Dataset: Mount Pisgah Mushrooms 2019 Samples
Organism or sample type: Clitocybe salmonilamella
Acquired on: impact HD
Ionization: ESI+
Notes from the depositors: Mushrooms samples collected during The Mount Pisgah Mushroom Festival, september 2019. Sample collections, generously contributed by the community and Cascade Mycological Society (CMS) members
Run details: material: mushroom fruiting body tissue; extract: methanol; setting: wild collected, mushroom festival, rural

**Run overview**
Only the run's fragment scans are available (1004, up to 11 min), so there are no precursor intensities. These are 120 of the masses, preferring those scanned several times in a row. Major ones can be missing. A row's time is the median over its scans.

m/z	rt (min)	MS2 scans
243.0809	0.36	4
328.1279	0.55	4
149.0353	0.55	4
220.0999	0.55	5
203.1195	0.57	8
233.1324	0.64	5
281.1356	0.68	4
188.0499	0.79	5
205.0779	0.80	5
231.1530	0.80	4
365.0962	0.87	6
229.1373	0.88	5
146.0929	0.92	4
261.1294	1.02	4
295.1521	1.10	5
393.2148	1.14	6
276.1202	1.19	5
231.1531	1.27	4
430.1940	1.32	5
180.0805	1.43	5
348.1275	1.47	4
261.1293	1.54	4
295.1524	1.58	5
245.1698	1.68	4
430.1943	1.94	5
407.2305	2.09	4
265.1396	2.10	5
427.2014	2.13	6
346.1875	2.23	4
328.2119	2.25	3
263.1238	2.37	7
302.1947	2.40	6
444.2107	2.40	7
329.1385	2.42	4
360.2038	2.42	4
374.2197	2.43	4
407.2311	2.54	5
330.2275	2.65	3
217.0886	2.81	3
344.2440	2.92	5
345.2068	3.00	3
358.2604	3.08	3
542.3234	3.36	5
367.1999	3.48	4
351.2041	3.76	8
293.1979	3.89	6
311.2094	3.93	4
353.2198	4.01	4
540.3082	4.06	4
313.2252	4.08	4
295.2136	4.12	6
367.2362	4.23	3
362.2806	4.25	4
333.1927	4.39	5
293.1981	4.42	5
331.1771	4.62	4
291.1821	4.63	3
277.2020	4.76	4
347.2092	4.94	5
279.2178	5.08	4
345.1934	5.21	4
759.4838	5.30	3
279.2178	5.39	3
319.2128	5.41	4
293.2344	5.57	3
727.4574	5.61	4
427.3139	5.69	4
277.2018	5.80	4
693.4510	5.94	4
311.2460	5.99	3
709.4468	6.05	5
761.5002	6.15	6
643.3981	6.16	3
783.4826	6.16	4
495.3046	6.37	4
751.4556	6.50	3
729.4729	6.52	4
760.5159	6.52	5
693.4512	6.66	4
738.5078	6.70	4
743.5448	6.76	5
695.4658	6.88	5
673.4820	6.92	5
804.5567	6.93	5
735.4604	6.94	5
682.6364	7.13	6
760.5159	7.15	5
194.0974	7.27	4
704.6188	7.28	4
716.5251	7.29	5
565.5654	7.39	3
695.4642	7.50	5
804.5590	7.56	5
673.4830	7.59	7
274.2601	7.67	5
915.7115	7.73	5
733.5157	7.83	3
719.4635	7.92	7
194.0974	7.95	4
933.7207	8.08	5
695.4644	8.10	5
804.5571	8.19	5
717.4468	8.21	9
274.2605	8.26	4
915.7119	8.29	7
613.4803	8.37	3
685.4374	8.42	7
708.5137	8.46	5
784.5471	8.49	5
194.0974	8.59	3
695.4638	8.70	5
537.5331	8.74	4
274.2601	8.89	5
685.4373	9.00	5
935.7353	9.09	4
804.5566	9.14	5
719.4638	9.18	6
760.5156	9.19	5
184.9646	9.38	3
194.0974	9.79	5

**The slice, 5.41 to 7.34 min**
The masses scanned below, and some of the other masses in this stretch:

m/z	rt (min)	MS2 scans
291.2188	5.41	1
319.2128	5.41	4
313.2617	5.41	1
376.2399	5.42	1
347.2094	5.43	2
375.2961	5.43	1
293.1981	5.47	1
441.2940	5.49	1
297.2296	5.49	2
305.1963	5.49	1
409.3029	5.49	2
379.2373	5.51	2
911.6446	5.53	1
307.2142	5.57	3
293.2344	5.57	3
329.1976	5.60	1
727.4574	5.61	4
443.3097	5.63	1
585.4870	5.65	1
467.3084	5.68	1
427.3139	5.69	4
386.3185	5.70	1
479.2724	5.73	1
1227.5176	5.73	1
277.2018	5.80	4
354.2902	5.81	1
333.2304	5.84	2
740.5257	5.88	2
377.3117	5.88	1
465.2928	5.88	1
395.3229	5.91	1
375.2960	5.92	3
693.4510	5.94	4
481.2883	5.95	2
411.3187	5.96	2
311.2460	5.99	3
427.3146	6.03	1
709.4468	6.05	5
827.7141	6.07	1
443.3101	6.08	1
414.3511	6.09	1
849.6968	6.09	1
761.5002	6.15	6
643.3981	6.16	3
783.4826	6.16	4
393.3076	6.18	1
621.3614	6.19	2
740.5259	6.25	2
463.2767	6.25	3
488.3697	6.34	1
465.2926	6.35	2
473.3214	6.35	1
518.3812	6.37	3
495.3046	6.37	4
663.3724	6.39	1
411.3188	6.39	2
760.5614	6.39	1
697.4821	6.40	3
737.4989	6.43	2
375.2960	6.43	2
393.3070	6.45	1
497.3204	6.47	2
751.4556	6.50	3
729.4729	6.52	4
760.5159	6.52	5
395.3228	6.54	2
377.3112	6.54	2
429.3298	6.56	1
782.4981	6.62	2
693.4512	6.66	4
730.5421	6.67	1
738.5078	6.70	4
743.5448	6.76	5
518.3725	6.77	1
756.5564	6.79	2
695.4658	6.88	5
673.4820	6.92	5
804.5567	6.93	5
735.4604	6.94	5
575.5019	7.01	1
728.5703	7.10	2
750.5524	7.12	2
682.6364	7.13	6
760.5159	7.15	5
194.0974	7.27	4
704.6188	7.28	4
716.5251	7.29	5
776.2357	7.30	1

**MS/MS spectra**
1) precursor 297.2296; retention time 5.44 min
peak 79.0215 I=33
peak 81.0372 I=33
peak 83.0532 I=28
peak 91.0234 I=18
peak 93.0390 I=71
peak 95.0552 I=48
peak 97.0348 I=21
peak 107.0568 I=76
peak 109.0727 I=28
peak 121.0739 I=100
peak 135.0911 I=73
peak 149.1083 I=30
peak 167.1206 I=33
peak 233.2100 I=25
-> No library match. Formula: undetermined. Small ions: 135.0911 C8H11N2+.

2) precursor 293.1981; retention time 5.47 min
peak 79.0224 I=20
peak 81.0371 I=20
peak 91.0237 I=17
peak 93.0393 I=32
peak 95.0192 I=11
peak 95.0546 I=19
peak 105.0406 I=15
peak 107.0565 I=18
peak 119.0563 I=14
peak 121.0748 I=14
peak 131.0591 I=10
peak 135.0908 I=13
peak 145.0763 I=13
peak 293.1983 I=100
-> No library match. Formula: undetermined. Small ions: 145.0763 C9H9N2+, 135.0908 C8H11N2+.

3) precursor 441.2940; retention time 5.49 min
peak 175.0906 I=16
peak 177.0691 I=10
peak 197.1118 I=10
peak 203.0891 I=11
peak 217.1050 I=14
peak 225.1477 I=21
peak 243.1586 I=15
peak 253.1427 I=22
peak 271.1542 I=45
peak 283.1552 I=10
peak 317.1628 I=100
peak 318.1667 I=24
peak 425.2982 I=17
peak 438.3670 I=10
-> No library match. Formula: undetermined.

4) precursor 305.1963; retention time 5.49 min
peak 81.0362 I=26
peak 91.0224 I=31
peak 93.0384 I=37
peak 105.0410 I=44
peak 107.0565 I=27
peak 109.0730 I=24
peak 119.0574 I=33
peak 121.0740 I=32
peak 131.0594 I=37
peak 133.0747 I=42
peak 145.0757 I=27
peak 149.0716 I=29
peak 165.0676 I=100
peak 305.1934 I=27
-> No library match. Formula: undetermined. Small ions: 145.0757 C9H9N2+.

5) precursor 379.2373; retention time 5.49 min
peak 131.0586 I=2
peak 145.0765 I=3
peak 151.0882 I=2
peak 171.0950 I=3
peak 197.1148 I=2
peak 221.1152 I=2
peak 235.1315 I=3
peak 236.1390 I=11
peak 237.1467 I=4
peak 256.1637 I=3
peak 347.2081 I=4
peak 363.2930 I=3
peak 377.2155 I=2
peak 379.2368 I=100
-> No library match. Formula: undetermined. Small ions: 145.0765 C9H9N2+.

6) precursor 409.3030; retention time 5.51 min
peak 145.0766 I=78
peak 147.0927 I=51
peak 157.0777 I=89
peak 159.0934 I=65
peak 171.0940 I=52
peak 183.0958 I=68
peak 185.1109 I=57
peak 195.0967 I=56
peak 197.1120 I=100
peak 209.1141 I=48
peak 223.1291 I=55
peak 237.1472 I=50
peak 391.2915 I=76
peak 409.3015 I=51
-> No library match. Formula: undetermined. Precursor loses H2O to 391.2915.

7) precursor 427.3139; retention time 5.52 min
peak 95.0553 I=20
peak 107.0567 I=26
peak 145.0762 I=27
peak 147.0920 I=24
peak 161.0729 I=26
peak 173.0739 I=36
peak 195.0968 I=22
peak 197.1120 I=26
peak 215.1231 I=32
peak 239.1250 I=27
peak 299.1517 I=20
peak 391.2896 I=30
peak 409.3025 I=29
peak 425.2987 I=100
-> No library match. Formula: undetermined. Precursor loses H2O to 409.3025. Small ions: 147.0920 C9H11N2+, 145.0762 C9H9N2+.

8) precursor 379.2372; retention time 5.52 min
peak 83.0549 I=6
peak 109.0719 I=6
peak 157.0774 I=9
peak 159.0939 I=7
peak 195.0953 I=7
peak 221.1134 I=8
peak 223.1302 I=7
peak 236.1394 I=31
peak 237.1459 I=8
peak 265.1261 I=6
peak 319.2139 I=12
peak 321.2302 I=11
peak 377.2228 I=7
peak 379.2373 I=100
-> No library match. Formula: undetermined. Precursor loses C2H4O2 to 319.2139.

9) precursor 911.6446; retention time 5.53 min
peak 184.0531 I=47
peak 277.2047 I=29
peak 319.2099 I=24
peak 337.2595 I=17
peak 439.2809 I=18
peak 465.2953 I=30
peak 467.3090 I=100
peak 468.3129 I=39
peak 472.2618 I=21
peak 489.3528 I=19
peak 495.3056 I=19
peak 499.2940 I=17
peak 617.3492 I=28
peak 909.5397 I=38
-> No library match. Formula: undetermined.

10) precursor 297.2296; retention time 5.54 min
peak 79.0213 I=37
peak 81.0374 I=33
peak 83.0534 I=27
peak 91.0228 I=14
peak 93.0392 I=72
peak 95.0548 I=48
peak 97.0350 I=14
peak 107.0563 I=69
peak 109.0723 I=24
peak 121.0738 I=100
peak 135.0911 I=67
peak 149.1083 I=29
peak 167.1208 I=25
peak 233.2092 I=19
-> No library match. Formula: undetermined. Small ions: 135.0911 C8H11N2+.

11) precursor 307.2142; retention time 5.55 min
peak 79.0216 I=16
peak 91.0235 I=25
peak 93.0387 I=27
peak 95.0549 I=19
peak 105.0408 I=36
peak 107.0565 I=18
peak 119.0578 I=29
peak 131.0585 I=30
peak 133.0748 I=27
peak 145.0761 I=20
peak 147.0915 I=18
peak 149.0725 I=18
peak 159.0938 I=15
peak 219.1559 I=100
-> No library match. Formula: undetermined. Small ions: 147.0915 C9H11N2+, 145.0761 C9H9N2+.

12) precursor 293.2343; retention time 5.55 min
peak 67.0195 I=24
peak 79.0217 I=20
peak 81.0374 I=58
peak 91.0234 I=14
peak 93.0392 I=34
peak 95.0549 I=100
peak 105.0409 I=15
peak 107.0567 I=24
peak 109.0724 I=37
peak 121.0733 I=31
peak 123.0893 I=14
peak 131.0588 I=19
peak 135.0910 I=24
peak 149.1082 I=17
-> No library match. Formula: undetermined. Small ions: 135.0910 C8H11N2+.

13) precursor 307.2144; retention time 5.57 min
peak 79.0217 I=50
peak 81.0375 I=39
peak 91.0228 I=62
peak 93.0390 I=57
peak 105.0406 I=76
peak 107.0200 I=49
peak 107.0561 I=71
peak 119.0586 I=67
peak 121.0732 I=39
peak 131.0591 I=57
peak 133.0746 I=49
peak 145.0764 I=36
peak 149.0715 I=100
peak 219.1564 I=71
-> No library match. Formula: undetermined. Small ions: 145.0764 C9H9N2+.

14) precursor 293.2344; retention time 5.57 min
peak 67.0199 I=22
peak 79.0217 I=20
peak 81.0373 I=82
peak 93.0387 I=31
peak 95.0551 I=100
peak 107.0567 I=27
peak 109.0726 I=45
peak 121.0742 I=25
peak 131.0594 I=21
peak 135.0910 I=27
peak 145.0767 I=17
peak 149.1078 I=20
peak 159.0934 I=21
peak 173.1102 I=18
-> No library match. Formula: undetermined. Small ions: 149.1078 C9H13N2+, 135.0910 C8H11N2+.

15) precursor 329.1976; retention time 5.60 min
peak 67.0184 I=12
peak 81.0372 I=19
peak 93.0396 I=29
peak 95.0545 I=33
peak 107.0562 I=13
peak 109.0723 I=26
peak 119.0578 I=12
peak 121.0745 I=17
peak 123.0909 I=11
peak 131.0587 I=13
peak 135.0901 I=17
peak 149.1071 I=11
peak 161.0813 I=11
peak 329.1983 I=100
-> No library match. Formula: undetermined. Small ions: 149.1071 C9H13N2+, 123.0909 C7H11N2+, 67.0184 C4H3O+.

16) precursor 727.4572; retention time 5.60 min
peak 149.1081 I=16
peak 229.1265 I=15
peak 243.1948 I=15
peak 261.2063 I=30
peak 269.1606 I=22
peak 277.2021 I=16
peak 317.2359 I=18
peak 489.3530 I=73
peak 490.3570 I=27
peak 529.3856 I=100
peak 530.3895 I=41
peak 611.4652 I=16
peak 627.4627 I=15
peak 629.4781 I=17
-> Best ion formula, uncertain: C39H68O10P+. Another ion of the same compound would help confirm this.
Peak formulas, by exact mass:
  243.1948: C14H27O3+
  261.2063: C14H29O4+
  269.1606: C11H25O7+
  277.2021: C14H29O5+
  529.3856: C26H58O8P+
  627.4627: C39H63O6+
  629.4781: C39H65O6+ (H3PO4 lost)

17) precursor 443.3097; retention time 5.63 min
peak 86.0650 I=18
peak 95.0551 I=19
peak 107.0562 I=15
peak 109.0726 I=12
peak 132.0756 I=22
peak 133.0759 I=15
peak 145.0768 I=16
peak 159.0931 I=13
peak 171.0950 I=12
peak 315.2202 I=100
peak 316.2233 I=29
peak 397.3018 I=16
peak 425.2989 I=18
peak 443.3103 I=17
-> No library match. Formula: undetermined. Precursor loses H2O to 425.2989, CH2O2 to 397.3018. Small ions: 133.0759 C8H9N2+.

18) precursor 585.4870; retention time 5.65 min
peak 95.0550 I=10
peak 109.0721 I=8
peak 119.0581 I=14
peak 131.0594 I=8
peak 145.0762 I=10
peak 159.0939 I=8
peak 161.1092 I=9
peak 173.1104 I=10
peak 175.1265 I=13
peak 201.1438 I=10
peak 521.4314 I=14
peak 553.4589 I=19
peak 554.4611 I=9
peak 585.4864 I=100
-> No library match. Formula: undetermined. Precursor loses CH4O to 553.4589. Small ions: 145.0762 C9H9N2+.

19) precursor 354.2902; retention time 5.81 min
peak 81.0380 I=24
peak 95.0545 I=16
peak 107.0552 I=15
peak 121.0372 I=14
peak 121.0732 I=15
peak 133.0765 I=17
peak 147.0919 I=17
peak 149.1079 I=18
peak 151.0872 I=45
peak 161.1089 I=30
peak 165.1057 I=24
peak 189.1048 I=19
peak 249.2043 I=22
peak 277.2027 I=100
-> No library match. Formula: undetermined. Small ions: 147.0919 C9H11N2+, 133.0765 C8H9N2+.

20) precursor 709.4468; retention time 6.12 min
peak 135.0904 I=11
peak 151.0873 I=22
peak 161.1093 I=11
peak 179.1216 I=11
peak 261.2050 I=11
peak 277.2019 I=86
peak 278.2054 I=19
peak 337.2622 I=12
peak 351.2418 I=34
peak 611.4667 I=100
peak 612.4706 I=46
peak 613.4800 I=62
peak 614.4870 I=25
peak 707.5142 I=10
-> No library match. Formula: undetermined. Precursor loses H3PO4 to 611.4667.

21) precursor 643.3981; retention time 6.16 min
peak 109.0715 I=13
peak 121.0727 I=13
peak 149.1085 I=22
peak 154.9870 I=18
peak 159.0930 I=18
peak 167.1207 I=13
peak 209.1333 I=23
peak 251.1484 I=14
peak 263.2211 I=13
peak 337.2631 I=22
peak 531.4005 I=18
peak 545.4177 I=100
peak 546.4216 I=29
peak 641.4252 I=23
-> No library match. Formula: undetermined. Precursor loses H3PO4 to 545.4177.

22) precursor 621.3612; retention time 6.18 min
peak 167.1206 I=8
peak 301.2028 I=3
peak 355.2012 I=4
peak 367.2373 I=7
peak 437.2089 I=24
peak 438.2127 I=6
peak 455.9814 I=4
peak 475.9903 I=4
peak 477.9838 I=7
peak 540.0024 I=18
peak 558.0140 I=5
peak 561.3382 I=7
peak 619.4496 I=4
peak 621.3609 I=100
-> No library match. Formula: undetermined. Precursor loses C2H4O2 to 561.3382.

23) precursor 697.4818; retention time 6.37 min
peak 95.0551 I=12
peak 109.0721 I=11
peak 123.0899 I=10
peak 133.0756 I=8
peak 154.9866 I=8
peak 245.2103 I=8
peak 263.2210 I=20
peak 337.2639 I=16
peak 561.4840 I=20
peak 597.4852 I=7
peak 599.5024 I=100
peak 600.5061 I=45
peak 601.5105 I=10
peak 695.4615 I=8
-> C39H70O8P+; most likely C39H69O8P as [M+H]+. No structure assigned. Class: Glycerophospholipids.
Peak formulas, by exact mass:
  245.2103: C14H29O3+
  263.2210: C14H31O4+
  597.4852: C39H65O4+
  599.5024: C39H67O4+ (H3PO4 lost)

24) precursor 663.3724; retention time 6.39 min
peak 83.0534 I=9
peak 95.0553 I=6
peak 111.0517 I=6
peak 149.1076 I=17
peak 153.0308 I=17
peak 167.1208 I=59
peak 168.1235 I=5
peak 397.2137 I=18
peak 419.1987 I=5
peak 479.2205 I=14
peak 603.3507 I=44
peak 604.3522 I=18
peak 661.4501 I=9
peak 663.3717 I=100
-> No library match. Formula: undetermined. Precursor loses C2H4O2 to 603.3507. Small ions: 149.1076 C9H13N2+.

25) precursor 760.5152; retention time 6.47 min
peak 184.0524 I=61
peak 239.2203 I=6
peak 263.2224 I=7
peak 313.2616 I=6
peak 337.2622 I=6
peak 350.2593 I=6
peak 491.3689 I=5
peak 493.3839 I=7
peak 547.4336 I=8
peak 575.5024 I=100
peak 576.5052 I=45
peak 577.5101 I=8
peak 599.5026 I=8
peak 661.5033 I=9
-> phosphatidylserine; PS 34:2; C40H74NO10P; [M+H]+.
Peak formulas, by exact mass:
  263.2224: C14H31O4+
  547.4336: C34H59O5+
  575.5024: C37H67O4+
  599.5026: C39H67O4+
  661.5033: C40H69O7+

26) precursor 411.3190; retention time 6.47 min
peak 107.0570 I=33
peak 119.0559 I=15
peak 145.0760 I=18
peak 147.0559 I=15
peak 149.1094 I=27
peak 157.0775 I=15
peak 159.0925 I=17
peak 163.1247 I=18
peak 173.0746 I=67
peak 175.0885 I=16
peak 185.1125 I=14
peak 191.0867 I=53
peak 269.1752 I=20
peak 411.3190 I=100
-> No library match. Formula: undetermined. Small ions: 145.0760 C9H9N2+.

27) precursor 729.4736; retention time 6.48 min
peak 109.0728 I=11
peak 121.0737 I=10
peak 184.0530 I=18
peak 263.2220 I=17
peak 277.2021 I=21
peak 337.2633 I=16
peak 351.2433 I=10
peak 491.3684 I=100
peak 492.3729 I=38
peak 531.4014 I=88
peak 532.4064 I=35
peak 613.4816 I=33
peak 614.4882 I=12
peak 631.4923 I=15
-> Best ion formula, uncertain: C39H70O10P+. Another ion of the same compound would help confirm this.

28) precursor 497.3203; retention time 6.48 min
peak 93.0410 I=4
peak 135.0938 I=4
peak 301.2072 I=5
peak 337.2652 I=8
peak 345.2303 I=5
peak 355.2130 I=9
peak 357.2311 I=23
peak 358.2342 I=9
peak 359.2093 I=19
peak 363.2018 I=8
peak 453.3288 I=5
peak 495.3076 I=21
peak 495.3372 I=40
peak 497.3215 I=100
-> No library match. Formula: undetermined. Precursor loses CO2 to 453.3288.

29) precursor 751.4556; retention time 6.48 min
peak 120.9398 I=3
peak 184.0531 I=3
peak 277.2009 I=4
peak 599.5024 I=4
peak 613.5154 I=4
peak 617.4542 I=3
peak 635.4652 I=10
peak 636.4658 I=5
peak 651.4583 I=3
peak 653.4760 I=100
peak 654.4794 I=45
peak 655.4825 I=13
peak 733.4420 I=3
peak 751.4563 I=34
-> Best ion formula, uncertain: C39H69NaO10P+. Another ion of the same compound would help confirm this.
Peak formulas, by exact mass:
  599.5024: C37H68NaO4+
  653.4760: C39H66NaO6+ (H3PO4 lost)
  751.4563: C39H69NaO10P+ precursor

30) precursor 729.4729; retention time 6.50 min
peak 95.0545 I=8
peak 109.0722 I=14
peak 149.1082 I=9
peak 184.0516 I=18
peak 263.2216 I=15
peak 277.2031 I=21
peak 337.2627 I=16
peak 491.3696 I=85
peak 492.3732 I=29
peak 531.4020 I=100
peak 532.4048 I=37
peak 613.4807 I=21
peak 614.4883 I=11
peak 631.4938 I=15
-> Best ion formula, uncertain: C39H70O10P+. Another ion of the same compound would help confirm this.
Peak formulas, by exact mass:
  184.0516: C12H8O2+•
  263.2216: C14H31O4+
  531.4020: C33H55O5+
  631.4938: C39H67O6+ (H3PO4 lost)

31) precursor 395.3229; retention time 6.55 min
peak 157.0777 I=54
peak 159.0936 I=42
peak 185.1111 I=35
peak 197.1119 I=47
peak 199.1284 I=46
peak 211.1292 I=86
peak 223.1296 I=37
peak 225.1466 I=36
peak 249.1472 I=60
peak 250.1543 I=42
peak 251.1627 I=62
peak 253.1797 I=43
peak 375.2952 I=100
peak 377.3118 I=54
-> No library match. Formula: undetermined. Precursor loses H2O to 377.3118.

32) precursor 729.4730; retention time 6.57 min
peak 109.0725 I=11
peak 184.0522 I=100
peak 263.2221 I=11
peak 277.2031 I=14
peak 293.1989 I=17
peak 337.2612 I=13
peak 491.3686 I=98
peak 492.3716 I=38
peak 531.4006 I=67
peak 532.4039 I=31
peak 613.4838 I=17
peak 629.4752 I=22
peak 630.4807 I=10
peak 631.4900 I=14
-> Best ion formula, uncertain: C39H70O10P+. Another ion of the same compound would help confirm this.

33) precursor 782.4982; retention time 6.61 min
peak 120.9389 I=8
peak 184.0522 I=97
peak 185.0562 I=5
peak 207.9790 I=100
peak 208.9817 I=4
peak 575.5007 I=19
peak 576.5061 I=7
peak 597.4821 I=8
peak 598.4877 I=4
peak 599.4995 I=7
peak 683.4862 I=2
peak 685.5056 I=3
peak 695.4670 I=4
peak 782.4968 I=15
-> Likely the lipid PS 34:2 (C40H74NO10P, [M+Na]+). Another ion of the same compound would help confirm this.
Peak formulas, by exact mass:
  599.4995: C37H68NaO4+
  782.4968: C40H74NNaO10P+ precursor

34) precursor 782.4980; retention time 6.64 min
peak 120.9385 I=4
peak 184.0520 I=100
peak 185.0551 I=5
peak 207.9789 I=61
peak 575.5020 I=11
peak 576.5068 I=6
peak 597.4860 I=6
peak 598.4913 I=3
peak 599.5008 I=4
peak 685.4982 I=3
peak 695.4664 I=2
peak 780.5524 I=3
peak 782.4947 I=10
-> Likely the lipid PS 34:2 (C40H74NO10P, [M+Na]+). Another ion of the same compound would help confirm this.

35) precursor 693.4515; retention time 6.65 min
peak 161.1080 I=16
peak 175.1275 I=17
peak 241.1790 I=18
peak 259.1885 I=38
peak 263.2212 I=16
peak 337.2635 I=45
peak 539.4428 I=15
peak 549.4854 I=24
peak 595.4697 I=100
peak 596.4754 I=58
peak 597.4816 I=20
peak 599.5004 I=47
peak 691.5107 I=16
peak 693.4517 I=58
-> Best ion formula, uncertain: C39H66O8P+. A better scan would help confirm this.

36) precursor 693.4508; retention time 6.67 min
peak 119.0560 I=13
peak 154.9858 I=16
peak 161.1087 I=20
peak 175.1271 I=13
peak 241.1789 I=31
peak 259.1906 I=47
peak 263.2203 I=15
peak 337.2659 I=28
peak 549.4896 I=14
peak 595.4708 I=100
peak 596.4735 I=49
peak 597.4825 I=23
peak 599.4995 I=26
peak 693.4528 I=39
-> Best ion formula, uncertain: C39H66O8P+. A better scan would help confirm this.

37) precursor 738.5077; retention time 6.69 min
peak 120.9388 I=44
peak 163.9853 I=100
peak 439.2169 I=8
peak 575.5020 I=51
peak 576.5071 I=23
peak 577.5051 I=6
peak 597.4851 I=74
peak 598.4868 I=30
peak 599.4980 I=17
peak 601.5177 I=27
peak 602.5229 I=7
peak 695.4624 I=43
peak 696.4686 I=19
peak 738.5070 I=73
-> Best ion formula, uncertain: C41H73NO8P+. Another ion of the same compound would help confirm this.

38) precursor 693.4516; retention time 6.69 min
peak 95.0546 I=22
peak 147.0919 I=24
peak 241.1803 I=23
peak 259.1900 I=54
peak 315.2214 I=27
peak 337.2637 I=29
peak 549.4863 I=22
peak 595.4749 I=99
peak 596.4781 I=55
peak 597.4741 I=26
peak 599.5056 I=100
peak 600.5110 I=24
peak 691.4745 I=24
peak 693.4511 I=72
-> Best ion formula, uncertain: C39H66O8P+. A better scan would help confirm this.

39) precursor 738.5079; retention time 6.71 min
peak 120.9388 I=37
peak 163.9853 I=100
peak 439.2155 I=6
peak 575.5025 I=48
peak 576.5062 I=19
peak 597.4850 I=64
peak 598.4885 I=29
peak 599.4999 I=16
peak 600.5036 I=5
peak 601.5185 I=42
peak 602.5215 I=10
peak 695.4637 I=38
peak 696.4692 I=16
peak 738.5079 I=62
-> Best ion formula, uncertain: C41H73NO8P+. Another ion of the same compound would help confirm this.

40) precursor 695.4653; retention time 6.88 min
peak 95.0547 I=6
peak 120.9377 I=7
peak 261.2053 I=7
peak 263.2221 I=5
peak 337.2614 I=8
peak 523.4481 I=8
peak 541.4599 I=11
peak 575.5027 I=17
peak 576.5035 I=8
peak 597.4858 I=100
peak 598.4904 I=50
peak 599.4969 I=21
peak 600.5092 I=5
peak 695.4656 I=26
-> [M+Na]+ of PA 34:2, C37H69O8P. Another ion of the same compound would help confirm this.
Peak formulas, by exact mass:
  261.2053: C14H29O4+
  263.2221: C14H31O4+
  575.5027: C35H68NaO4+
  597.4858: C37H66NaO4+ (H3PO4 lost)
  598.4904: C37H67NaO4+•
  695.4656: C37H69NaO8P+ precursor

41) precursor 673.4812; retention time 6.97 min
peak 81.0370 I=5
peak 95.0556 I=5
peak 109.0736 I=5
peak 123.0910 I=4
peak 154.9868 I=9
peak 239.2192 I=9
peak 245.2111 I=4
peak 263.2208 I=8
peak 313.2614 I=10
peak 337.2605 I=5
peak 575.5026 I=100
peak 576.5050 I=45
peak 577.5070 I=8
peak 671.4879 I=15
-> Comes out with scan 40, and together they fit one molecule, C37H69O8P, as [M+Na]+ there and [M+H]+ here. So this ion is probably C37H70O8P+.
Peak formulas, by exact mass:
  245.2111: C14H29O3+
  263.2208: C14H31O4+
  575.5026: C37H67O4+ (H3PO4 lost)

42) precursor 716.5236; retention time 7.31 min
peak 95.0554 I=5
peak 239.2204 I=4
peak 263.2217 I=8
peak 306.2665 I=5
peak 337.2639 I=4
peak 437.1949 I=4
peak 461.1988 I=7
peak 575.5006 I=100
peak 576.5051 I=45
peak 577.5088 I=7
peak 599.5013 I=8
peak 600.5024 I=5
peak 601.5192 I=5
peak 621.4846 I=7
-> Level 3: PE 34:2 | C39H74NO8P | [M+H]+. Sum composition; the individual chains are not resolved.
Peak formulas, by exact mass:
  263.2217: C14H31O4+
  575.5006: C37H67O4+
  621.4846: C34H70O7P+ (C5H5NO lost)

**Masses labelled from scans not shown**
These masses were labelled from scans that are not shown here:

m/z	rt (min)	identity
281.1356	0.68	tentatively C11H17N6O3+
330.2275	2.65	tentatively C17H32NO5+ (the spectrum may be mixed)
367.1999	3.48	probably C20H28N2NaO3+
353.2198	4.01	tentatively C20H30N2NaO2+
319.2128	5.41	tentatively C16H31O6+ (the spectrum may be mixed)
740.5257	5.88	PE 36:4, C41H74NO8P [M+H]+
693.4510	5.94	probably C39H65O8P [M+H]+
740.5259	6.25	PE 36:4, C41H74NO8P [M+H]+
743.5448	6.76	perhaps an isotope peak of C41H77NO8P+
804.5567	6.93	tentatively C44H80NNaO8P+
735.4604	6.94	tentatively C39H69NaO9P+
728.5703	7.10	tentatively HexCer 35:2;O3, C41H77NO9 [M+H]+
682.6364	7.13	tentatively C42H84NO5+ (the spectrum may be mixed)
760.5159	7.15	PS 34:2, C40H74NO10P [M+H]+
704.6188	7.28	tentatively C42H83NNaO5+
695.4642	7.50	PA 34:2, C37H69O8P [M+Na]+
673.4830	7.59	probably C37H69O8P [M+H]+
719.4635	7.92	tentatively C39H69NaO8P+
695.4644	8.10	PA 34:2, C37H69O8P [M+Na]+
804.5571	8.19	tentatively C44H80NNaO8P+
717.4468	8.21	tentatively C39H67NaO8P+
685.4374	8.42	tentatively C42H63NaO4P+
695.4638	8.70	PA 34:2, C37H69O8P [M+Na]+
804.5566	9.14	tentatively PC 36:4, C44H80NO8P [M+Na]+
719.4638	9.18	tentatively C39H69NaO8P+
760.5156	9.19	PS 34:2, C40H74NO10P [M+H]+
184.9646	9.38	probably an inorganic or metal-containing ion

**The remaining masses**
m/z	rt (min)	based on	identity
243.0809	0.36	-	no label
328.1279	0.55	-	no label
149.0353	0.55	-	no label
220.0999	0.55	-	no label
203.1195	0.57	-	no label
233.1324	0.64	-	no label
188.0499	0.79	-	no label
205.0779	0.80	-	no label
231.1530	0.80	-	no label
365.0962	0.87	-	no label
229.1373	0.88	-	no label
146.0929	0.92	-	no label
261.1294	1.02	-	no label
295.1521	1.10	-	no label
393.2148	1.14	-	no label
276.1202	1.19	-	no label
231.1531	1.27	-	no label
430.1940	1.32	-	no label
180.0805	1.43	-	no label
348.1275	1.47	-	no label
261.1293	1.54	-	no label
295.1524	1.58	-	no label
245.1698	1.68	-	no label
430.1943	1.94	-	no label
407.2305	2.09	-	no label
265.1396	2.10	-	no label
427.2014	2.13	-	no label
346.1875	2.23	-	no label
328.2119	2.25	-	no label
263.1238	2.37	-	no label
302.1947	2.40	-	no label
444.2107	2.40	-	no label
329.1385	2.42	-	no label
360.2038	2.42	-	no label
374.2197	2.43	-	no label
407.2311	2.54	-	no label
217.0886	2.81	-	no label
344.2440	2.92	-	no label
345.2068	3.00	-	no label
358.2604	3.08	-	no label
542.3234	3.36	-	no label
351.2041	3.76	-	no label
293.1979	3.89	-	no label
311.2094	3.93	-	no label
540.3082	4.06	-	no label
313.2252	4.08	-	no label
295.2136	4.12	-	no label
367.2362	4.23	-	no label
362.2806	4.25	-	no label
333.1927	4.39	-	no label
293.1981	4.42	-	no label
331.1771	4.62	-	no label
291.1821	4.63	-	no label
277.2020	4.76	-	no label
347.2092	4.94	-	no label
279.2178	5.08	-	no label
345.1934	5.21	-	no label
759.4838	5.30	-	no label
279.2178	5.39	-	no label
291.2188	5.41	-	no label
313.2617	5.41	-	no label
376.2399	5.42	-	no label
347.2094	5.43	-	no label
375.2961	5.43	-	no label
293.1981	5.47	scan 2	no label
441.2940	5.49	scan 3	no label
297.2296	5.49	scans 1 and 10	no label
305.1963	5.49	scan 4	no label
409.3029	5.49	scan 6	no label
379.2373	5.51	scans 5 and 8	no label
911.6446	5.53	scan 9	no label
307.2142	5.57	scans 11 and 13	no label
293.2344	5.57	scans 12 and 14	no label
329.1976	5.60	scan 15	no label
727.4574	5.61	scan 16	tentatively C39H68O10P+
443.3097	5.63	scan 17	no label
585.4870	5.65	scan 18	no label
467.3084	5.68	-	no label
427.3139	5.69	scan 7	no label
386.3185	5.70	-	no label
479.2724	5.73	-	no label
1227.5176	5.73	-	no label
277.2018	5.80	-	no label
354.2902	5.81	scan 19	no label
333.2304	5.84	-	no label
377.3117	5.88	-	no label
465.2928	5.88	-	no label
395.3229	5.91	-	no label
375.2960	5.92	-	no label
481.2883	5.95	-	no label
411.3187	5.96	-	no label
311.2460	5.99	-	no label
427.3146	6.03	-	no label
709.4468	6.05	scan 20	no label
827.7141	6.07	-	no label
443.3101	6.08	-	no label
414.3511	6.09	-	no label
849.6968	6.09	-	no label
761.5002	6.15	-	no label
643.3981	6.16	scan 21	no label
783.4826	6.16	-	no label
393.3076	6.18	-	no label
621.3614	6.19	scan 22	no label
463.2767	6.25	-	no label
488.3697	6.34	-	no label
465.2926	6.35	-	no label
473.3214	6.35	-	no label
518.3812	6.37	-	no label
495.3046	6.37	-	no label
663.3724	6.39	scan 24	no label
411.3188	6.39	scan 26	no label
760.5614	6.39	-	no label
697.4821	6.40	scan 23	probably C39H69O8P [M+H]+
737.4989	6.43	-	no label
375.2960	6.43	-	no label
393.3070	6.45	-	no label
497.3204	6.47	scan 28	no label
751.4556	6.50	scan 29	tentatively C39H69NaO10P+
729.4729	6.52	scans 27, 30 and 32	tentatively C39H70O10P+
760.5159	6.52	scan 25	PS 34:2, C40H74NO10P [M+H]+
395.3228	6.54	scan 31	no label
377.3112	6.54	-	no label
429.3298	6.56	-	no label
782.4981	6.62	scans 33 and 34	likely PS 34:2, C40H74NO10P [M+Na]+
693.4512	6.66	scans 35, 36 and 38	tentatively C39H66O8P+
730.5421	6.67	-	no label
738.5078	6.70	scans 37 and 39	tentatively C41H73NO8P+
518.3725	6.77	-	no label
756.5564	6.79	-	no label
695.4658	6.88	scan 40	likely PA 34:2, C37H69O8P [M+Na]+
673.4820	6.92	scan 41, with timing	probably [M+H]+ of the molecule that gives 695.4658 (likely PA 34:2)
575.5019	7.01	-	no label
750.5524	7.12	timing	probably [M+Na]+ of the molecule that gives 728.5703 (tentatively HexCer 35:2;O3)
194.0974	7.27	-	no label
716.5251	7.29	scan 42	PE 34:2, C39H74NO8P [M+H]+
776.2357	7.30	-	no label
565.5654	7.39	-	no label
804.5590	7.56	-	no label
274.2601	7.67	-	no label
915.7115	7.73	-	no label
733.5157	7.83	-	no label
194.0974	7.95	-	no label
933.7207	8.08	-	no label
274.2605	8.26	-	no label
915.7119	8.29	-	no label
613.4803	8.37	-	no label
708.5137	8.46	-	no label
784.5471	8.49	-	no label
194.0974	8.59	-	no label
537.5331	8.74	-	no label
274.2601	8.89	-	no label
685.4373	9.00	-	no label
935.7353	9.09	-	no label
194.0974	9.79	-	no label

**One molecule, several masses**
- At 6.88 min, 2 masses probably come from one molecule, likely PA 34:2 (C37H69O8P): 695.4658 [M+Na]+ and 673.4820 [M+H]+.
- At 7.10 min, 2 masses probably come from one molecule, tentatively HexCer 35:2;O3 (C41H77NO9): 728.5703 [M+H]+ and 750.5524 [M+Na]+.